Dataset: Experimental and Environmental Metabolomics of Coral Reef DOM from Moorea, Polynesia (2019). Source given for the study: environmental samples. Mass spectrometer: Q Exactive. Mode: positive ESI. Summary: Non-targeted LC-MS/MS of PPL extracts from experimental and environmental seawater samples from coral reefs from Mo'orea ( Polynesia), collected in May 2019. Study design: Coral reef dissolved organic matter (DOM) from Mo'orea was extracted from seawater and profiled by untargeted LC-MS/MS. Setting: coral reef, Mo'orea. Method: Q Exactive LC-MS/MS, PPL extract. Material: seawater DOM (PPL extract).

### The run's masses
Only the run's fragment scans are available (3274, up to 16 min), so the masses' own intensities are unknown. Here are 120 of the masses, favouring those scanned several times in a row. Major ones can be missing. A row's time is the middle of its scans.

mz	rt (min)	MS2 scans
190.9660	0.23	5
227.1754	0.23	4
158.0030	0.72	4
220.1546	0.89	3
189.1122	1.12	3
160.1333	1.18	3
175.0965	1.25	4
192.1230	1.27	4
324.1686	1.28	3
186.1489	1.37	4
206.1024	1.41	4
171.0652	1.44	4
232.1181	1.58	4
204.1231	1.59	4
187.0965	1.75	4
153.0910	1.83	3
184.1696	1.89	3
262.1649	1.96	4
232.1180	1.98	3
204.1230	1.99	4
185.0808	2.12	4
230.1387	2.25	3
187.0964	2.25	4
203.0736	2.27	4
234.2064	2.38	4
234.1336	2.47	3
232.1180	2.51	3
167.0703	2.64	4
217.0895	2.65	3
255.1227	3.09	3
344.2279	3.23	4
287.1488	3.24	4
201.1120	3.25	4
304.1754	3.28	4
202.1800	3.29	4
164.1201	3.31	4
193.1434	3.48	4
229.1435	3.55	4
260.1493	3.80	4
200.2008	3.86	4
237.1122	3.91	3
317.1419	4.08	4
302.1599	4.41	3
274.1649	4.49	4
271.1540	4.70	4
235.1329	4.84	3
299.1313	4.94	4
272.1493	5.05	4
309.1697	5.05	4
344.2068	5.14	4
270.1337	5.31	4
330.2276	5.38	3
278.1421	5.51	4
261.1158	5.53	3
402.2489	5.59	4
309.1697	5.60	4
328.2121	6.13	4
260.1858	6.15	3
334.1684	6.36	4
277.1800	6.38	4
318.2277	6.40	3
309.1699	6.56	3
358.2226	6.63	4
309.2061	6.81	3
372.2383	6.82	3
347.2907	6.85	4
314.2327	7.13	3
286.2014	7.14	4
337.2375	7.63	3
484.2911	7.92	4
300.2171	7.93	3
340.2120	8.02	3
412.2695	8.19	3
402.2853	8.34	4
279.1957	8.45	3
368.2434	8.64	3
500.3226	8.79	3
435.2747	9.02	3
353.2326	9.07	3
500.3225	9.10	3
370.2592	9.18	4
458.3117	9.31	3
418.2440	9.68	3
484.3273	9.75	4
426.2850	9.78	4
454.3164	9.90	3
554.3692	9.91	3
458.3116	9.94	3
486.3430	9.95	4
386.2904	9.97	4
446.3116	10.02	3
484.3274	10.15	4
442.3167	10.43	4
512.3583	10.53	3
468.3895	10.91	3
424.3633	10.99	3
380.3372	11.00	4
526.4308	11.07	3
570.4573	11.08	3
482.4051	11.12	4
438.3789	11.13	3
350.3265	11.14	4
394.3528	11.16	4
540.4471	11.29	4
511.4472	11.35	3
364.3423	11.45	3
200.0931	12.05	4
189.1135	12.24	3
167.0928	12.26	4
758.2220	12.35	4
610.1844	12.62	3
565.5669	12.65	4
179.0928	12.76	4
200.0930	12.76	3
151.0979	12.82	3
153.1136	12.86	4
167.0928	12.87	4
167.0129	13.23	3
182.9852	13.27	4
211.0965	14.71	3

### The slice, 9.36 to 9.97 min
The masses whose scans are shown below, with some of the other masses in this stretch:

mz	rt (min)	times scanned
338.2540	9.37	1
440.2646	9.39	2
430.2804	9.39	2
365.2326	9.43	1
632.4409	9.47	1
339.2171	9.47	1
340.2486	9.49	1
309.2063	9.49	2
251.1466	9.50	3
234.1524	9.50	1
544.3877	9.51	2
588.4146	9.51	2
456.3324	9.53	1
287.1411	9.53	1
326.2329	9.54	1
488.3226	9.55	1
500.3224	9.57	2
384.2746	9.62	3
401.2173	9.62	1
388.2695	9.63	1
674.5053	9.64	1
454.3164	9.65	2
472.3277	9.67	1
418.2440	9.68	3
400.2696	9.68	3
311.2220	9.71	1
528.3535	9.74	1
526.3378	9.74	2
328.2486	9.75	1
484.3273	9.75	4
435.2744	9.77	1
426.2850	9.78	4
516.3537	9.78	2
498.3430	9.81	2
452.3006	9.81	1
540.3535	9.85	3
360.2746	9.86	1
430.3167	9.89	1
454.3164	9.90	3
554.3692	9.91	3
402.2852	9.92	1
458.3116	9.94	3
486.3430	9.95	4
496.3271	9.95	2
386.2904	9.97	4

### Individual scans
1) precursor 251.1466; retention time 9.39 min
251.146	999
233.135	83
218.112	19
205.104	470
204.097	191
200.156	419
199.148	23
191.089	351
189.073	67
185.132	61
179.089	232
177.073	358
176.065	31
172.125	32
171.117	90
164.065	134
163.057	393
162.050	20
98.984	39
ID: Best ion formula, uncertain: C15H23OS+.
Assigned peaks: m/z 163.057 C10H11S+ (C5H12O lost); m/z 164.065 C10H12S+•; m/z 171.117 C13H15+; m/z 177.073 C11H13S+ (C4H10O lost); m/z 179.089 C11H15S+ (C4H8O lost); m/z 185.132 C14H17+; m/z 189.073 C12H13S+; m/z 191.089 C12H15S+ (C3H8O lost); m/z 199.148 C15H19+; m/z 200.156 C15H20+•; m/z 204.097 C13H16S+•; m/z 205.104 C13H17S+ (C2H6O lost); m/z 233.135 C15H21S+ (H2O lost); m/z 251.146 C15H23OS+ precursor

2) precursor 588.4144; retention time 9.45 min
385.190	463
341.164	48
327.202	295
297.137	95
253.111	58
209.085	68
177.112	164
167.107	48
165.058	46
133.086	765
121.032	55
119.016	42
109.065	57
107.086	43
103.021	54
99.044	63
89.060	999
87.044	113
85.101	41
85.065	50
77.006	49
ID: Best ion formula, uncertain: C28H62NO9S+.
Assigned peaks: m/z 77.006 C2H5OS+; m/z 85.065 C5H9O+; m/z 85.101 C6H13+; m/z 87.044 C4H7O2+; m/z 89.060 C4H9O2+; m/z 99.044 C5H7O2+; m/z 103.021 C4H7OS+; m/z 107.086 C8H11+; m/z 109.065 C7H9O+; m/z 119.016 C4H7O2S+; m/z 121.032 C4H9O2S+; m/z 165.058 C6H13O3S+; m/z 177.112 C8H17O4+; m/z 209.085 C8H17O4S+; m/z 253.111 C10H21O5S+; m/z 297.137 C12H25O6S+; m/z 327.202 C14H31O8+

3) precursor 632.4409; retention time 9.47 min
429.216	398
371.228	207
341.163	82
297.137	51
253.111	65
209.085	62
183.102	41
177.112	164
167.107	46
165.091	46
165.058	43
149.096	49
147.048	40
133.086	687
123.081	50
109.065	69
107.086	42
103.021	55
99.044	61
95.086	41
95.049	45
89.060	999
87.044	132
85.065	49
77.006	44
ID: By mass alone: 109.065 C7H9O+, 99.044 C5H7O2+, 89.060 C4H9O2+, 87.044 C4H7O2+. Commonly read as 89.060 (polyethylene glycol unit), though other structures fit.

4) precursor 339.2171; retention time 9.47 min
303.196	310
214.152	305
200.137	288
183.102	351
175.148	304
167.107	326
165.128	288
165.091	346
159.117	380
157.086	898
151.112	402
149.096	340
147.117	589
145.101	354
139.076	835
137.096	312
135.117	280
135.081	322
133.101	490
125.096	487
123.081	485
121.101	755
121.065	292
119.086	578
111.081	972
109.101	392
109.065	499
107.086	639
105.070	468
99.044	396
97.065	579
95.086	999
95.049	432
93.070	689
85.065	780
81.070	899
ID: The ion is C19H31O5+.
Assigned peaks: m/z 81.070 C6H9+; m/z 85.065 C5H9O+; m/z 93.070 C7H9+; m/z 95.049 C6H7O+; m/z 95.086 C7H11+; m/z 97.065 C6H9O+; m/z 99.044 C5H7O2+; m/z 105.070 C8H9+; m/z 107.086 C8H11+; m/z 109.065 C7H9O+; m/z 109.101 C8H13+; m/z 111.081 C7H11O+; m/z 119.086 C9H11+; m/z 135.117 C10H15+; m/z 139.076 C8H11O2+; m/z 157.086 C8H13O3+; m/z 165.128 C11H17O+; m/z 175.148 C13H19+; m/z 183.102 C10H15O3+; m/z 303.196 C19H27O3+ (2 H2O lost)

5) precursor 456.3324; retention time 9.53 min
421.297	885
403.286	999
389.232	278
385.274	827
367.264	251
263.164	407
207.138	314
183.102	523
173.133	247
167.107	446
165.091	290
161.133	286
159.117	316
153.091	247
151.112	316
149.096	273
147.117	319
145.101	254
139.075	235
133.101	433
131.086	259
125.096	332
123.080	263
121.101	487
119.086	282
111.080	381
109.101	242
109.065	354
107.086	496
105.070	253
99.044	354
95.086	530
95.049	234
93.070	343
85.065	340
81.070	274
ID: Likely formula C25H42O6 ([M+NH4]+, ion C25H46NO6+).
Structure candidates for C25H42O6 [M+NH4]+, most likely first: Herboxidiene, COC(C(C)O)C(C)C1OC1(C)CC(C)C=CC=C(C)C1OC(CC(=O)O)CCC1C: 0.10; not listed: 0.90
Assigned peaks: m/z 81.070 C6H9+; m/z 85.065 C5H9O+; m/z 93.070 C7H9+; m/z 95.049 C6H7O+; m/z 95.086 C7H11+; m/z 99.044 C5H7O2+; m/z 105.070 C8H9+; m/z 107.086 C8H11+; m/z 109.065 C7H9O+; m/z 109.101 C8H13+; m/z 111.080 C7H11O+; m/z 119.086 C9H11+; m/z 139.075 C8H11O2+; m/z 161.133 C12H17+; m/z 173.133 C13H17+; m/z 183.102 C10H15O3+; m/z 207.138 C13H19O2+; m/z 367.264 C25H35O2+; m/z 385.274 C25H37O3+

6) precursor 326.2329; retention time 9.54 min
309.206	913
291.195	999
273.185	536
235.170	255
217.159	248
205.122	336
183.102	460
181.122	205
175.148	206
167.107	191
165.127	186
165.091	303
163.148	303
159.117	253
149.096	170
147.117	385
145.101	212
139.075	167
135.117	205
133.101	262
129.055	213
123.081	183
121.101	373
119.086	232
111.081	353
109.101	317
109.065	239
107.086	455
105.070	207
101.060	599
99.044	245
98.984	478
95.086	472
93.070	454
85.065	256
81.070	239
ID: Likely formula C18H28O4 ([M+NH4]+, ion C18H32NO4+).
Assigned peaks: m/z 81.070 C6H9+; m/z 85.065 C5H9O+; m/z 93.070 C7H9+; m/z 95.086 C7H11+; m/z 99.044 C5H7O2+; m/z 101.060 C5H9O2+; m/z 105.070 C8H9+; m/z 107.086 C8H11+; m/z 109.065 C7H9O+; m/z 109.101 C8H13+; m/z 111.081 C7H11O+; m/z 119.086 C9H11+; m/z 129.055 C6H9O3+; m/z 135.117 C10H15+; m/z 139.075 C8H11O2+; m/z 163.148 C12H19+; m/z 165.127 C11H17O+; m/z 175.148 C13H19+; m/z 181.122 C11H17O2+; m/z 183.102 C10H15O3+; m/z 217.159 C15H21O+; m/z 235.170 C15H23O2+ (C3H9NO2 lost); m/z 273.185 C18H25O2+ (2 H2O + NH3 lost); m/z 291.195 C18H27O3+ (H2O + NH3 lost); m/z 309.206 C18H29O4+ (NH3 lost)

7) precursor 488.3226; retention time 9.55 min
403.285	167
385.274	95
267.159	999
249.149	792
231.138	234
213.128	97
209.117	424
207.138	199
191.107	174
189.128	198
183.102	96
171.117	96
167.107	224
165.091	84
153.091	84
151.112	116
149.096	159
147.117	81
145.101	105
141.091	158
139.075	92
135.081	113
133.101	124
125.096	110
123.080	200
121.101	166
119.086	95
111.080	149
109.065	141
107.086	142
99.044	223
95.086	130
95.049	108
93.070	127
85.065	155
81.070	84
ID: Likely formula C25H42O8 ([M+NH4]+, ion C25H46NO8+).
Assigned peaks: m/z 81.070 C6H9+; m/z 85.065 C5H9O+; m/z 93.070 C7H9+; m/z 95.049 C6H7O+; m/z 95.086 C7H11+; m/z 99.044 C5H7O2+; m/z 107.086 C8H11+; m/z 109.065 C7H9O+; m/z 111.080 C7H11O+; m/z 119.086 C9H11+; m/z 139.075 C8H11O2+; m/z 141.091 C8H13O2+; m/z 171.117 C13H15+; m/z 183.102 C10H15O3+; m/z 189.128 C13H17O+; m/z 191.107 C12H15O2+; m/z 207.138 C13H19O2+; m/z 209.117 C12H17O3+; m/z 213.128 C15H17O+; m/z 231.138 C15H19O2+; m/z 249.149 C15H21O3+; m/z 267.159 C15H23O4+

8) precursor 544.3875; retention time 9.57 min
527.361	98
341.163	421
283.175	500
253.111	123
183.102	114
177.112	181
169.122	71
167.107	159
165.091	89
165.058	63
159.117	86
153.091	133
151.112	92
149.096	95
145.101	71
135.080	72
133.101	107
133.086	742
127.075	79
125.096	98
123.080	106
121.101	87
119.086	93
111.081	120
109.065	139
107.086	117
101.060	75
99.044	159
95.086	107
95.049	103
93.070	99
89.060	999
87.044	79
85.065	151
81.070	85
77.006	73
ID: By mass alone: 169.122 C10H17O2+, 119.086 C9H11+, 111.081 C7H11O+, 109.065 C7H9O+, 107.086 C8H11+, 101.060 C5H9O2+, 99.044 C5H7O2+, 95.086 C7H11+, 95.049 C6H7O+, 93.070 C7H9+, 89.060 C4H9O2+, 87.044 C4H7O2+, 85.065 C5H9O+, 81.070 C6H9+. Commonly read as 89.060 (polyethylene glycol unit), though other structures fit.

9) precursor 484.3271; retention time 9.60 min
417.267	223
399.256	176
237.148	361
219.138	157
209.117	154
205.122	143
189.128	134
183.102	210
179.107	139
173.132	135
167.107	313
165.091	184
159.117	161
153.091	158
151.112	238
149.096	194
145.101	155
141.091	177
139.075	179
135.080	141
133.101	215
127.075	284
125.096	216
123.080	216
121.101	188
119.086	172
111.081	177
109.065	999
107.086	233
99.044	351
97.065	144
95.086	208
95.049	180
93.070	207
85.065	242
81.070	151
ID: Likely formula C26H42O7 ([M+NH4]+, ion C26H46NO7+).
Assigned peaks: m/z 81.070 C6H9+; m/z 85.065 C5H9O+; m/z 93.070 C7H9+; m/z 95.049 C6H7O+; m/z 95.086 C7H11+; m/z 97.065 C6H9O+; m/z 99.044 C5H7O2+; m/z 107.086 C8H11+; m/z 109.065 C7H9O+; m/z 111.081 C7H11O+; m/z 119.086 C9H11+; m/z 139.075 C8H11O2+; m/z 141.091 C8H13O2+; m/z 173.132 C13H17+; m/z 179.107 C11H15O2+; m/z 183.102 C10H15O3+; m/z 189.128 C13H17O+; m/z 205.122 C13H17O2+; m/z 209.117 C12H17O3+; m/z 219.138 C14H19O2+; m/z 237.148 C14H21O3+

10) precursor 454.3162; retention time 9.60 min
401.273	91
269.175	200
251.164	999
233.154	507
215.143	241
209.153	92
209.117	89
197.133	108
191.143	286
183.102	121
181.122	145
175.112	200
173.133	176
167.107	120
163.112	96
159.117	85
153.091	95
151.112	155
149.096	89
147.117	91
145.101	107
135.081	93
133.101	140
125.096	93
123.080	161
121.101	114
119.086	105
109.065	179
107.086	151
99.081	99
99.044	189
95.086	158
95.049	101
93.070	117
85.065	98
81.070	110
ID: Likely formula C25H40O6 ([M+NH4]+, ion C25H44NO6+).
Assigned peaks: m/z 81.070 C6H9+; m/z 85.065 C5H9O+; m/z 93.070 C7H9+; m/z 95.049 C6H7O+; m/z 95.086 C7H11+; m/z 99.044 C5H7O2+; m/z 99.081 C6H11O+; m/z 107.086 C8H11+; m/z 109.065 C7H9O+; m/z 119.086 C9H11+; m/z 163.112 C11H15O+; m/z 173.133 C13H17+; m/z 175.112 C12H15O+; m/z 181.122 C11H17O2+; m/z 183.102 C10H15O3+; m/z 191.143 C13H19O+; m/z 197.133 C15H17+; m/z 209.117 C12H17O3+; m/z 209.153 C13H21O2+; m/z 215.143 C15H19O+; m/z 233.154 C15H21O2+; m/z 251.164 C15H23O3+; m/z 269.175 C15H25O4+

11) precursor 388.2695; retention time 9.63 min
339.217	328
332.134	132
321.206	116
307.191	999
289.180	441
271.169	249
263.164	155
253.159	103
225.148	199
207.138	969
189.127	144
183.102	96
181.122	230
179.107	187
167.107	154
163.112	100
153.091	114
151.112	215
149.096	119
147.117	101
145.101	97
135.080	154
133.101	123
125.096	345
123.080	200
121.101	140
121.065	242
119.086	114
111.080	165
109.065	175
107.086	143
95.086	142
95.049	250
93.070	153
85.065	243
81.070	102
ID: Likely formula C20H34O6 ([M+NH4]+, ion C20H38NO6+).
Assigned peaks: m/z 81.070 C6H9+; m/z 85.065 C5H9O+; m/z 93.070 C7H9+; m/z 95.049 C6H7O+; m/z 95.086 C7H11+; m/z 107.086 C8H11+; m/z 109.065 C7H9O+; m/z 111.080 C7H11O+; m/z 119.086 C9H11+; m/z 163.112 C11H15O+; m/z 179.107 C11H15O2+; m/z 181.122 C11H17O2+; m/z 183.102 C10H15O3+; m/z 189.127 C13H17O+; m/z 207.138 C13H19O2+; m/z 225.148 C13H21O3+; m/z 271.169 C18H23O2+; m/z 289.180 C18H25O3+; m/z 307.191 C18H27O4+; m/z 321.206 C19H29O4+; m/z 339.217 C19H31O5+

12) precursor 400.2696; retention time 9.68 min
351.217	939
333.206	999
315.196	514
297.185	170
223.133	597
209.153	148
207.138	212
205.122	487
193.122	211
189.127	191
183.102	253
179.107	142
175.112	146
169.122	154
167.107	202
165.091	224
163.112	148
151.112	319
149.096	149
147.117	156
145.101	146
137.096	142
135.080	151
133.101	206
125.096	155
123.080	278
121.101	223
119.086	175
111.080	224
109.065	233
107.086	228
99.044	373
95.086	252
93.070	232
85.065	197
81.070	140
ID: The ion is C21H38NO6+.
Assigned peaks: m/z 81.070 C6H9+; m/z 85.065 C5H9O+; m/z 93.070 C7H9+; m/z 95.086 C7H11+; m/z 99.044 C5H7O2+; m/z 107.086 C8H11+; m/z 109.065 C7H9O+; m/z 111.080 C7H11O+; m/z 119.086 C9H11+; m/z 163.112 C11H15O+; m/z 169.122 C10H17O2+; m/z 175.112 C12H15O+; m/z 179.107 C11H15O2+; m/z 183.102 C10H15O3+; m/z 189.127 C13H17O+; m/z 193.122 C12H17O2+; m/z 205.122 C13H17O2+; m/z 207.138 C13H19O2+; m/z 209.153 C13H21O2+; m/z 223.133 C13H19O3+; m/z 297.185 C20H25O2+; m/z 315.196 C20H27O3+; m/z 333.206 C20H29O4+; m/z 351.217 C20H31O5+

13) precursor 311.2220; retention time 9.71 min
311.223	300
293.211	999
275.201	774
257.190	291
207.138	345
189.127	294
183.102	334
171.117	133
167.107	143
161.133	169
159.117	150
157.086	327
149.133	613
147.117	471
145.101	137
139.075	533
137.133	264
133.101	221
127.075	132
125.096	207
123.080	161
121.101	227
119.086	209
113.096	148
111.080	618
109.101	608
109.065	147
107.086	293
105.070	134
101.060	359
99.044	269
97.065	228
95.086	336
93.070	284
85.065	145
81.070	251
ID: The ion is C18H31O4+.
Assigned peaks: m/z 81.070 C6H9+; m/z 85.065 C5H9O+; m/z 93.070 C7H9+; m/z 95.086 C7H11+; m/z 97.065 C6H9O+; m/z 99.044 C5H7O2+; m/z 101.060 C5H9O2+; m/z 105.070 C8H9+; m/z 107.086 C8H11+; m/z 109.065 C7H9O+; m/z 109.101 C8H13+; m/z 111.080 C7H11O+; m/z 113.096 C7H13O+; m/z 119.086 C9H11+; m/z 137.133 C10H17+; m/z 139.075 C8H11O2+; m/z 149.133 C11H17+; m/z 157.086 C8H13O3+; m/z 161.133 C12H17+; m/z 171.117 C13H15+; m/z 183.102 C10H15O3+; m/z 207.138 C13H19O2+; m/z 257.190 C18H25O+ (3 H2O lost); m/z 275.201 C18H27O2+ (2 H2O lost); m/z 293.211 C18H29O3+ (H2O lost); m/z 311.223 C18H31O4+ precursor

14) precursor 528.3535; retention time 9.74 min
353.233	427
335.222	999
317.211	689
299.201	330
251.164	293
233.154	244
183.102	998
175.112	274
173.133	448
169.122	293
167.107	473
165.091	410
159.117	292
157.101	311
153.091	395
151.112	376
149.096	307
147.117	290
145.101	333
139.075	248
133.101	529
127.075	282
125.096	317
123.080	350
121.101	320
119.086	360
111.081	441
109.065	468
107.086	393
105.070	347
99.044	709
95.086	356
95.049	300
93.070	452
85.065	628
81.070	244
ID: Likely formula C28H46O8 ([M+NH4]+, ion C28H50NO8+).
Assigned peaks: m/z 81.070 C6H9+; m/z 85.065 C5H9O+; m/z 93.070 C7H9+; m/z 95.049 C6H7O+; m/z 95.086 C7H11+; m/z 99.044 C5H7O2+; m/z 105.070 C8H9+; m/z 107.086 C8H11+; m/z 109.065 C7H9O+; m/z 111.081 C7H11O+; m/z 119.086 C9H11+; m/z 139.075 C8H11O2+; m/z 157.101 C12H13+; m/z 169.122 C10H17O2+; m/z 173.133 C13H17+; m/z 175.112 C12H15O+; m/z 183.102 C10H15O3+; m/z 233.154 C15H21O2+; m/z 251.164 C15H23O3+; m/z 335.222 C20H31O4+; m/z 353.233 C20H33O5+

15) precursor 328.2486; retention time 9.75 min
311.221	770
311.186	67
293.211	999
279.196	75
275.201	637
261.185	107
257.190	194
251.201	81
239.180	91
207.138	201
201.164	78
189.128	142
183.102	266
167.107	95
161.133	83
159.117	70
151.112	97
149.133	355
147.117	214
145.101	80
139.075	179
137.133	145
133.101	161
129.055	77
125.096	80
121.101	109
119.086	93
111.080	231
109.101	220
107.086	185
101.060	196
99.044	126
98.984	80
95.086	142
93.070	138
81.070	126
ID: The ion is C18H34NO4+.
Assigned peaks: m/z 81.070 C6H9+; m/z 93.070 C7H9+; m/z 95.086 C7H11+; m/z 99.044 C5H7O2+; m/z 101.060 C5H9O2+; m/z 107.086 C8H11+; m/z 109.101 C8H13+; m/z 111.080 C7H11O+; m/z 119.086 C9H11+; m/z 129.055 C6H9O3+; m/z 137.133 C10H17+; m/z 139.075 C8H11O2+; m/z 149.133 C11H17+; m/z 161.133 C12H17+; m/z 183.102 C10H15O3+; m/z 201.164 C15H21+; m/z 239.180 C18H23+; m/z 251.201 C16H27O2+ (C2H7NO2 lost); m/z 257.190 C18H25O+; m/z 261.185 C17H25O2+; m/z 275.201 C18H27O2+ (2 H2O + NH3 lost); m/z 279.196 C17H27O3+; m/z 293.211 C18H29O3+ (H2O + NH3 lost); m/z 311.221 C18H31O4+ (NH3 lost)

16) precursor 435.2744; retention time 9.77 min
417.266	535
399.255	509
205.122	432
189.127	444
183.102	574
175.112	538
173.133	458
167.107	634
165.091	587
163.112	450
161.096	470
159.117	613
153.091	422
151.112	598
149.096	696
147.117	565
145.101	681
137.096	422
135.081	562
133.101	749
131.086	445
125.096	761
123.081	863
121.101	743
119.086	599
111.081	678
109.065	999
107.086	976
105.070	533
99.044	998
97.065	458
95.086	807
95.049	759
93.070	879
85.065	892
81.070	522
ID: The ion is C25H39O6+.
Assigned peaks: m/z 81.070 C6H9+; m/z 85.065 C5H9O+; m/z 93.070 C7H9+; m/z 95.049 C6H7O+; m/z 95.086 C7H11+; m/z 97.065 C6H9O+; m/z 99.044 C5H7O2+; m/z 105.070 C8H9+; m/z 107.086 C8H11+; m/z 109.065 C7H9O+; m/z 111.081 C7H11O+; m/z 119.086 C9H11+; m/z 161.096 C11H13O+; m/z 163.112 C11H15O+; m/z 173.133 C13H17+; m/z 175.112 C12H15O+; m/z 183.102 C10H15O3+; m/z 189.127 C13H17O+; m/z 205.122 C13H17O2+

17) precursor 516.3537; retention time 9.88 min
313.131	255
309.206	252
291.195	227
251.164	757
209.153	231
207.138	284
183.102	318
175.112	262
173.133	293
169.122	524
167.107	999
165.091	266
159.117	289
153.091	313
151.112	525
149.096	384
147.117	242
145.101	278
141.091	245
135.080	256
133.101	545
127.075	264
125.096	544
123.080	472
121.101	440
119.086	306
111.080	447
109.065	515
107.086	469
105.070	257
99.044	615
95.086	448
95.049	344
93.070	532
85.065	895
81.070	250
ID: Likely formula C27H46O8 ([M+NH4]+, ion C27H50NO8+).
Assigned peaks: m/z 81.070 C6H9+; m/z 85.065 C5H9O+; m/z 93.070 C7H9+; m/z 95.049 C6H7O+; m/z 95.086 C7H11+; m/z 99.044 C5H7O2+; m/z 105.070 C8H9+; m/z 107.086 C8H11+; m/z 109.065 C7H9O+; m/z 111.080 C7H11O+; m/z 119.086 C9H11+; m/z 141.091 C8H13O2+; m/z 169.122 C10H17O2+; m/z 173.133 C13H17+; m/z 175.112 C12H15O+; m/z 183.102 C10H15O3+; m/z 207.138 C13H19O2+; m/z 209.153 C13H21O2+; m/z 251.164 C15H23O3+; m/z 309.206 C18H29O4+

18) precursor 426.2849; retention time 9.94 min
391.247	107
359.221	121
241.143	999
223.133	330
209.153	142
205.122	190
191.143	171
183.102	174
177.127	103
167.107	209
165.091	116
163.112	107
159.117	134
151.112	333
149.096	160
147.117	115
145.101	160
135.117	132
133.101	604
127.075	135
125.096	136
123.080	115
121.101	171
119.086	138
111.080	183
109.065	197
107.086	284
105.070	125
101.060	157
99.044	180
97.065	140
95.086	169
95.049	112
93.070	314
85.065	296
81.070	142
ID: Likely formula C23H36O6 ([M+NH4]+, ion C23H40NO6+).
Assigned peaks: m/z 81.070 C6H9+; m/z 85.065 C5H9O+; m/z 93.070 C7H9+; m/z 95.049 C6H7O+; m/z 95.086 C7H11+; m/z 97.065 C6H9O+; m/z 99.044 C5H7O2+; m/z 101.060 C5H9O2+; m/z 105.070 C8H9+; m/z 107.086 C8H11+; m/z 109.065 C7H9O+; m/z 111.080 C7H11O+; m/z 119.086 C9H11+; m/z 135.117 C10H15+; m/z 163.112 C11H15O+; m/z 177.127 C12H17O+; m/z 183.102 C10H15O3+; m/z 191.143 C13H19O+; m/z 205.122 C13H17O2+; m/z 209.153 C13H21O2+; m/z 223.133 C13H19O3+; m/z 241.143 C13H21O4+; m/z 359.221 C22H31O4+; m/z 391.247 C23H35O5+ (H2O + NH3 lost)

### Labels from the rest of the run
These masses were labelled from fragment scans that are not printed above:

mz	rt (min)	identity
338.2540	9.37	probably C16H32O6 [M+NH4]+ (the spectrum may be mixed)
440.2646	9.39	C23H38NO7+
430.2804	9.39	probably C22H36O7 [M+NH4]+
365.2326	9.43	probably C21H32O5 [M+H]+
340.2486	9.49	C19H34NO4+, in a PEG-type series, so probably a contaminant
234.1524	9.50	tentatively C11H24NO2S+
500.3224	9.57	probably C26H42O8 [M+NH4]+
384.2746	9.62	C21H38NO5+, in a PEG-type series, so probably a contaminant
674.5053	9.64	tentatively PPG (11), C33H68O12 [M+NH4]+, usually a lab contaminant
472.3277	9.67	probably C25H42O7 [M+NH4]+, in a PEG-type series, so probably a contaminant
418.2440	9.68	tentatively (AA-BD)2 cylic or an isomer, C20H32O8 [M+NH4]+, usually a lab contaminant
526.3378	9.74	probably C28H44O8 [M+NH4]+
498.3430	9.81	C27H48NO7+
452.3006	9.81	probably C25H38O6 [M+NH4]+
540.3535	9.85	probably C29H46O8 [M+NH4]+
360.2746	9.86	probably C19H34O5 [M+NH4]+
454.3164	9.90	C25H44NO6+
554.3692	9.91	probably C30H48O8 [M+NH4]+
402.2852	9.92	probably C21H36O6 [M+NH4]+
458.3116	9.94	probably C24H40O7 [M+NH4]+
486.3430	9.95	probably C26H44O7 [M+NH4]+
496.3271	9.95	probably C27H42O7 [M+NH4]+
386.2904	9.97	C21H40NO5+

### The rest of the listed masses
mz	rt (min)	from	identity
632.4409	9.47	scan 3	no label
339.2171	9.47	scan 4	C19H31O5+
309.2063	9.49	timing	probably [M+H]+ of the molecule that gives 326.2329 (C18H28O4)
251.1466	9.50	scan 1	tentatively C15H23OS+
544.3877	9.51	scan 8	no label
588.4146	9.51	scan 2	tentatively C28H62NO9S+
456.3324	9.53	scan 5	probably C25H42O6 [M+NH4]+
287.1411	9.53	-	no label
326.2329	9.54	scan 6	probably C18H28O4 [M+NH4]+
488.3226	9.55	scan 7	probably C25H42O8 [M+NH4]+
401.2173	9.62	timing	probably [M+H]+ of the molecule that gives 418.2440 (tentatively (AA-BD)2 cylic or an isomer), usually a lab contaminant
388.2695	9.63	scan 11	probably C20H34O6 [M+NH4]+
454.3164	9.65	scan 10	probably C25H40O6 [M+NH4]+
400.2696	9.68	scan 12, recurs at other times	C21H38NO6+ (perhaps background, or a peak's tail)
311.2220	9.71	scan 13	C18H31O4+
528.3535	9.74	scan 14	probably C28H46O8 [M+NH4]+
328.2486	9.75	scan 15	C18H34NO4+
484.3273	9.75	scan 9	probably C26H42O7 [M+NH4]+
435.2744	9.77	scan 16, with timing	probably [M+H]+ of the molecule that gives 452.3006 (C25H38O6)
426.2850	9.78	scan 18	probably C23H36O6 [M+NH4]+
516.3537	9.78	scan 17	probably C27H46O8 [M+NH4]+, in a PEG-type series, so probably a contaminant
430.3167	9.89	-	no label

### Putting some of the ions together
- At 9.54 min, 2 masses probably come from one molecule, C18H28O4: 326.2329 [M+NH4]+ and 309.2063 [M+H]+.
- At 9.68 min, 2 masses probably come from one molecule, tentatively (AA-BD)2 cylic or an isomer (C20H32O8), usually a lab contaminant: 418.2440 [M+NH4]+ and 401.2173 [M+H]+.
- At 9.81 min, 2 masses probably come from one molecule, C25H38O6: 452.3006 [M+NH4]+ and 435.2744 [M+H]+.